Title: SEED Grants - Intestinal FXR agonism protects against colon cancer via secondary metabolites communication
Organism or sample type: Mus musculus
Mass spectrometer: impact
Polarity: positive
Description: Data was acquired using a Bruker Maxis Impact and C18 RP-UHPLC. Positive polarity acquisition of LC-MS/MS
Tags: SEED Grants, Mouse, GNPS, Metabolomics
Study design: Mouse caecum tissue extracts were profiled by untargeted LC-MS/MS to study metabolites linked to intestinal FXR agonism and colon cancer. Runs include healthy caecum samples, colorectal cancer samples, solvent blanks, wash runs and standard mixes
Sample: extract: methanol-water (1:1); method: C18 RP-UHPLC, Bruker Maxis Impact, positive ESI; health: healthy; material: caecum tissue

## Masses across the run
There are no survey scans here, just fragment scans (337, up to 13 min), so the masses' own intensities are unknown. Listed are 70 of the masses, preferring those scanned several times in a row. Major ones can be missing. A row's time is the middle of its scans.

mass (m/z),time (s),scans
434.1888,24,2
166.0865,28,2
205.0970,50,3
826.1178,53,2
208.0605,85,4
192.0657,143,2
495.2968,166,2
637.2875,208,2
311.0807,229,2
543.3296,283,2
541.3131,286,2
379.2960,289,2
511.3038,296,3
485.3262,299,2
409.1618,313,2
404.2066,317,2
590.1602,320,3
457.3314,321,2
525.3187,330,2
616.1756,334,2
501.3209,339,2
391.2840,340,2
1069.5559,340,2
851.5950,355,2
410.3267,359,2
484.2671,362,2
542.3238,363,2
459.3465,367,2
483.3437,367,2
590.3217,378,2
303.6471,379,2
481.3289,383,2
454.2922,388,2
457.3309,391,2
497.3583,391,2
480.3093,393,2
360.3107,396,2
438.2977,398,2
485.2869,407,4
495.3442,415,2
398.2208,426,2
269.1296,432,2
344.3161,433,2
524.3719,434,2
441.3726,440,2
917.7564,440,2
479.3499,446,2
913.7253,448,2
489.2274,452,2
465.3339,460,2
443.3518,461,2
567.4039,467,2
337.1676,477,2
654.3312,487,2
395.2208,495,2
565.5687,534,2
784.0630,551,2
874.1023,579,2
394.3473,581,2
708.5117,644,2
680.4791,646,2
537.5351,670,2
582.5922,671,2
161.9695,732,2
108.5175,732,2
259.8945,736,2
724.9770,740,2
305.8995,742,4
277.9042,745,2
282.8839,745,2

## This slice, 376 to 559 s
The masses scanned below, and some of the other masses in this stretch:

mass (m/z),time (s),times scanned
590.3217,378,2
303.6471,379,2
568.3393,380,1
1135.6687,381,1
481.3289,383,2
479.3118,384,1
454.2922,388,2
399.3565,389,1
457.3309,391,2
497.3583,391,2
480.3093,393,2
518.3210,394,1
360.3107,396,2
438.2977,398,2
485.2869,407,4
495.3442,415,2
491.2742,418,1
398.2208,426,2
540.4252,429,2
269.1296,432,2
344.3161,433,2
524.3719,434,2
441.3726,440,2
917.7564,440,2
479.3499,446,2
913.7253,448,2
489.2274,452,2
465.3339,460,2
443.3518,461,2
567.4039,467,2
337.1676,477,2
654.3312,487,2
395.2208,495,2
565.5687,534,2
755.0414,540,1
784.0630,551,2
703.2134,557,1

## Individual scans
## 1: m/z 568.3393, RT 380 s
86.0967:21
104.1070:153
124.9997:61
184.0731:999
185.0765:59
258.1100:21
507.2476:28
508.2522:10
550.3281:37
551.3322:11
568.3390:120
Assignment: Fragments are those of a lysophosphatidylcholine. Mass fits LPC 22:6, C30H50NO7P, as [M+H]+.
Peak formulas, by exact mass:
- 568.3390 = C30H51NO7P+ precursor
- 184.0731 = C5H15NO4P+
- 124.9997 = C2H6O4P+
- 104.1070 = C5H14NO+

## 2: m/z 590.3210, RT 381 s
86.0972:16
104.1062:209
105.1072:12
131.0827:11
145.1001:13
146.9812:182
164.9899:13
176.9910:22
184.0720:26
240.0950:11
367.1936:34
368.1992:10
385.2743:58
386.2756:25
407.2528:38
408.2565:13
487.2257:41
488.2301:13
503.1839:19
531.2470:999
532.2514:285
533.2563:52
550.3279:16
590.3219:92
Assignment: Elutes with scan 1, and the two masses fit one molecule, C30H50NO7P, as [M+H]+ there and [M+Na]+ here. A weak lead: LPC 22:6, C30H50NO7P, [M+Na]+. (p = 0.63).
Peak formulas, by exact mass:
- 590.3219 = C30H50NNaO7P+ precursor
- 531.2470 = C27H41NaO7P+
- 385.2743 = C25H37O3+
- 146.9812 = C2H5NaO4P+
- 104.1062 = C5H14NO+

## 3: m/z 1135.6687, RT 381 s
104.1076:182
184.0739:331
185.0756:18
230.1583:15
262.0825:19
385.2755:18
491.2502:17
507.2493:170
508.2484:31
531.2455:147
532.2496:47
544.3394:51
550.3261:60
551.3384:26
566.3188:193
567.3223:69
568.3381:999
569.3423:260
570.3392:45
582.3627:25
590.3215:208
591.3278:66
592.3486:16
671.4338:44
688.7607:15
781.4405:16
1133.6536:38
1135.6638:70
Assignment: Comes out with scan 1, and the two masses fit one molecule, C30H50NO7P, as [M+H]+ there and [2M+H]+ here. The ion is then C60H101N2O14P2+.

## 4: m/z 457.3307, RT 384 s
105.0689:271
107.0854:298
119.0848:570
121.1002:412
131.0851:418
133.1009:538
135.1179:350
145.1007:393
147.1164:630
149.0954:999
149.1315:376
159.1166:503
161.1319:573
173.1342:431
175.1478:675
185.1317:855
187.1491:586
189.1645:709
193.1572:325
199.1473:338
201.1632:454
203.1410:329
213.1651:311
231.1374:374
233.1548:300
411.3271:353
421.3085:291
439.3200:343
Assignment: Likely formula C29H44O4 ([M+H]+, ion C29H45O4+). (p = 0.84).
Peak formulas, by exact mass:
- 439.3200 = C29H43O3+
- 421.3085 = C29H41O2+
- 231.1374 = C15H19O2+
- 201.1632 = C15H21+
- 199.1473 = C15H19+
- 189.1645 = C14H21+
- 185.1317 = C14H17+
- 175.1478 = C13H19+
- 161.1319 = C12H17+
- 159.1166 = C12H15+
- 149.1315 = C11H17+
- 149.0954 = C10H13O+
- 147.1164 = C11H15+
- 145.1007 = C11H13+
- 133.1009 = C10H13+
- 131.0851 = C10H11+
- 121.1002 = C9H13+
- 119.0848 = C9H11+
- 107.0854 = C8H11+
- 105.0689 = C8H9+
Ranked candidates for C29H44O4 [M+H]+:
- 0.11 30-Norhederagenin, C=C1CCC2(C(=O)O)CCC3(C)C(=CCC4C5(C)CCC(O)C(C)(CO)C5CCC43C)C2C1
- 0.04 CC(C)=CCCC1=C2C(CC3(C)C2CC(O)C2C4(C)CCC(O)C(C)C4CCC23C)OC1=O
- 0.85 none of these

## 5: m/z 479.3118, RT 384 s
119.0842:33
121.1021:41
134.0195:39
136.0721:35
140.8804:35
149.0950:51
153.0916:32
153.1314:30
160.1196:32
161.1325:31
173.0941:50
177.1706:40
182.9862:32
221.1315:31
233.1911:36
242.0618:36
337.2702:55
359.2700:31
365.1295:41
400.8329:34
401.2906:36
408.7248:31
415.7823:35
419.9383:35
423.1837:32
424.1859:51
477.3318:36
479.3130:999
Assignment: Best ion formula, uncertain: C29H44NaO4+. A better scan would help confirm this.

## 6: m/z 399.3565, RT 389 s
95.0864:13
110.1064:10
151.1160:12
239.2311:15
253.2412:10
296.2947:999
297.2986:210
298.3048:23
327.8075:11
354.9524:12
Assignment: [M+H]+ of C23H46N2O3; probably pendecamaine, CCCCCCCCCCCCCCCC(=O)NCCC[N+](C)(C)CC(=O)[O-] or a near isomer. (p = 0.80). Likely class: Carboxylic acids and derivatives.
Peak formulas, by exact mass:
- 296.2947 = C19H38NO+

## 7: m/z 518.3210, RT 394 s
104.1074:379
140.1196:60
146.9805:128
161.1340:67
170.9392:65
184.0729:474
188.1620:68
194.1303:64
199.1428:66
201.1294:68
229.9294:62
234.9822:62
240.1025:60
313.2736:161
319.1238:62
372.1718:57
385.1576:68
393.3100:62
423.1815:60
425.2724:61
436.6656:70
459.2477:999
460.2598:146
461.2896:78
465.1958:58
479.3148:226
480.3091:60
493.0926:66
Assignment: Probably LPC 16:0, C24H50NO7P, as [M+Na]+. (p = 0.89).
Peak formulas, by exact mass:
- 480.3091 = C23H47NO7P+
- 459.2477 = C21H41NaO7P+
- 313.2736 = C19H37O3+
- 104.1074 = C5H14NO+

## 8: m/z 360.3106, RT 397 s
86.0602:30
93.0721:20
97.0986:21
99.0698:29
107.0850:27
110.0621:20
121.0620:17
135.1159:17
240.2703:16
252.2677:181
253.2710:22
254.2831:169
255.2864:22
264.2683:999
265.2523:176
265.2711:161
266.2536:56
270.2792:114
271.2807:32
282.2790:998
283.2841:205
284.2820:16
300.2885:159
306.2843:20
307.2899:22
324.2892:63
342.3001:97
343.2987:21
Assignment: A weak lead: Cer 20:0;O3, C20H41NO4, [M+H]+. (p = 0.68).
Peak formulas, by exact mass:
- 342.3001 = C20H40NO3+
- 324.2892 = C20H38NO2+
- 300.2885 = C18H38NO2+
- 282.2790 = C18H36NO+
- 270.2792 = C17H36NO+
- 265.2523 = C18H33O+
- 264.2683 = C18H34N+
- 254.2831 = C17H36N+
- 252.2677 = C17H34N+

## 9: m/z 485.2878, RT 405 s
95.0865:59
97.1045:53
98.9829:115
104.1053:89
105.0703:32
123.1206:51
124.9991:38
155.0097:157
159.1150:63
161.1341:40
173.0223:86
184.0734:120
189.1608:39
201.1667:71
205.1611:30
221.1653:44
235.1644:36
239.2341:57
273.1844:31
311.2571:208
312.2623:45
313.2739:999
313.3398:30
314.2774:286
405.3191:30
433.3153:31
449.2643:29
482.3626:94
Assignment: A weak lead: LPG 16:0, C22H45O9P, [M+H]+. A better scan would help confirm this. (p = 0.70).
Peak formulas, by exact mass:
- 313.2739 = C19H37O3+
- 311.2571 = C19H35O3+
- 155.0097 = C3H8O5P+

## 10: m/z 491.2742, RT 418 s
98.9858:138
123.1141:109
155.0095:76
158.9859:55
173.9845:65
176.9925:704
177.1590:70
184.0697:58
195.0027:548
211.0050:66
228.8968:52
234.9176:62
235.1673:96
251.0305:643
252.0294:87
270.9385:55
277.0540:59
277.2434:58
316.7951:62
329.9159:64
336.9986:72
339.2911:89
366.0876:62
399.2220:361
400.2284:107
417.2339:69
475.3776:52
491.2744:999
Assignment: A weak lead: LPG O-16:1, C22H45O8P, [M+Na]+. A better scan would help confirm this. (p = 0.66).
Peak formulas, by exact mass:
- 491.2744 = C22H45NaO8P+ precursor
- 235.1673 = C13H24NaO2+
- 195.0027 = C3H9NaO6P+
- 176.9925 = C3H7NaO5P+

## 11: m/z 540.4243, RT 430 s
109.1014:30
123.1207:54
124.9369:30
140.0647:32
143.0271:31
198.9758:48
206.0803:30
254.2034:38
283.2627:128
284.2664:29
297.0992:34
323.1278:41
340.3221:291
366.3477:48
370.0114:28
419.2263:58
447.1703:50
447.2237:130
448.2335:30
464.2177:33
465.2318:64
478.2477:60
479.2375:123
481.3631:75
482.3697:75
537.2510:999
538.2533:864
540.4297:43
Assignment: Best ion formula, uncertain: C31H58NO6+. A better scan would help confirm this. Much of the strong signal is not assigned to this ion.

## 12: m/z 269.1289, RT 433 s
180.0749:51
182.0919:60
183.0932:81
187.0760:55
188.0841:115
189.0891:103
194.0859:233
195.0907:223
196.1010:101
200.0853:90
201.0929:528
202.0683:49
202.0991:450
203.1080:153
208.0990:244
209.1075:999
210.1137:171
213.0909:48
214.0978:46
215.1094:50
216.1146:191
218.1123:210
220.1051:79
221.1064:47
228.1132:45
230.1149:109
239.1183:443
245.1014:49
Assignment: Neutral losses: CH2O to 239.1183, C2H4O2 to 209.1075. No formula scored well. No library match.

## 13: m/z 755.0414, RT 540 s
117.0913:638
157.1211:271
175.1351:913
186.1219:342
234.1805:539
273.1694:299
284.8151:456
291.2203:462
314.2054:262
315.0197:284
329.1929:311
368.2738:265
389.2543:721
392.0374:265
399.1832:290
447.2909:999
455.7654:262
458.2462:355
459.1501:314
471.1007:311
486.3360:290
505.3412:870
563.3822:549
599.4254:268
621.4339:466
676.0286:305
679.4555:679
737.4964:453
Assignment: Low-mass fragments fit 117.0913 C6H13O2+. No formula scored well. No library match.

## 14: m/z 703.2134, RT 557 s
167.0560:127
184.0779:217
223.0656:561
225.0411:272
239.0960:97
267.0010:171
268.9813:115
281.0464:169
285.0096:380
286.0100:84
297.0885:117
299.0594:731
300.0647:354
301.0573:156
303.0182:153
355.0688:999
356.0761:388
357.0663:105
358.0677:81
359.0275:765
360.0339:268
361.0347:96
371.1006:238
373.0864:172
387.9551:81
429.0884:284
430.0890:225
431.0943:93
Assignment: Likely siloxane background ion. (p = 0.95)

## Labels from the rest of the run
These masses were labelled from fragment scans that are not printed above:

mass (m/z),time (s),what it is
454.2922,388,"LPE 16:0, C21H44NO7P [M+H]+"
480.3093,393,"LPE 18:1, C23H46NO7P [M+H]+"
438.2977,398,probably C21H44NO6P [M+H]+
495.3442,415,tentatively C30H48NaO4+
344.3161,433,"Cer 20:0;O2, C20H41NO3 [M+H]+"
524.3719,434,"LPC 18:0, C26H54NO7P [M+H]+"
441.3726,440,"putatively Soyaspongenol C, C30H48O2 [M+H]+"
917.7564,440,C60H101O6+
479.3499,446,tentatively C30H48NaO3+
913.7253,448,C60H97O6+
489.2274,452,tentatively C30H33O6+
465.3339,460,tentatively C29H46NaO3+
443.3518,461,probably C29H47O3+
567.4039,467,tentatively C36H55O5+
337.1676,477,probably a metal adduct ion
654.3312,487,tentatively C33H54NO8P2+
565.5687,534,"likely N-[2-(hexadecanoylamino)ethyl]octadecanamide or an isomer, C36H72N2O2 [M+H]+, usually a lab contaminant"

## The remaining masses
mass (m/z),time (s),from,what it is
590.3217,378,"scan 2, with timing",probably [M+Na]+ of the molecule that gives 568.3393 (LPC 22:6)
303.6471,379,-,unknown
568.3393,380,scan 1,"LPC 22:6, C30H50NO7P [M+H]+"
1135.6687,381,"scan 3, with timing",probably [2M+H]+ of the molecule that gives 568.3393 (LPC 22:6)
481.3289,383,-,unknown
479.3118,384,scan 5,tentatively C29H44NaO4+
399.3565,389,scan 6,"likely pendecamaine or an isomer, C23H46N2O3 [M+H]+, usually a lab contaminant"
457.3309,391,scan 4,probably C29H44O4 [M+H]+
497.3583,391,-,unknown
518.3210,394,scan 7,"likely LPC 16:0, C24H50NO7P [M+Na]+"
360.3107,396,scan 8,"tentatively Cer 20:0;O3, C20H41NO4 [M+H]+"
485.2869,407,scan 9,"tentatively LPG 16:0, C22H45O9P [M+H]+"
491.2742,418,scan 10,"tentatively LPG O-16:1, C22H45O8P [M+Na]+"
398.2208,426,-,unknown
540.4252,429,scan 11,tentatively C31H58NO6+ (the spectrum may be mixed)
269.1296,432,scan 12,unknown
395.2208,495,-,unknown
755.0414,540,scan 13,unknown
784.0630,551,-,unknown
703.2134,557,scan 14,probably a siloxane background ion

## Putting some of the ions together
- At 380 s, 3 masses probably come from one molecule, LPC 22:6 (C30H50NO7P): 568.3393 [M+H]+, 590.3217 [M+Na]+ and 1135.6687 [2M+H]+.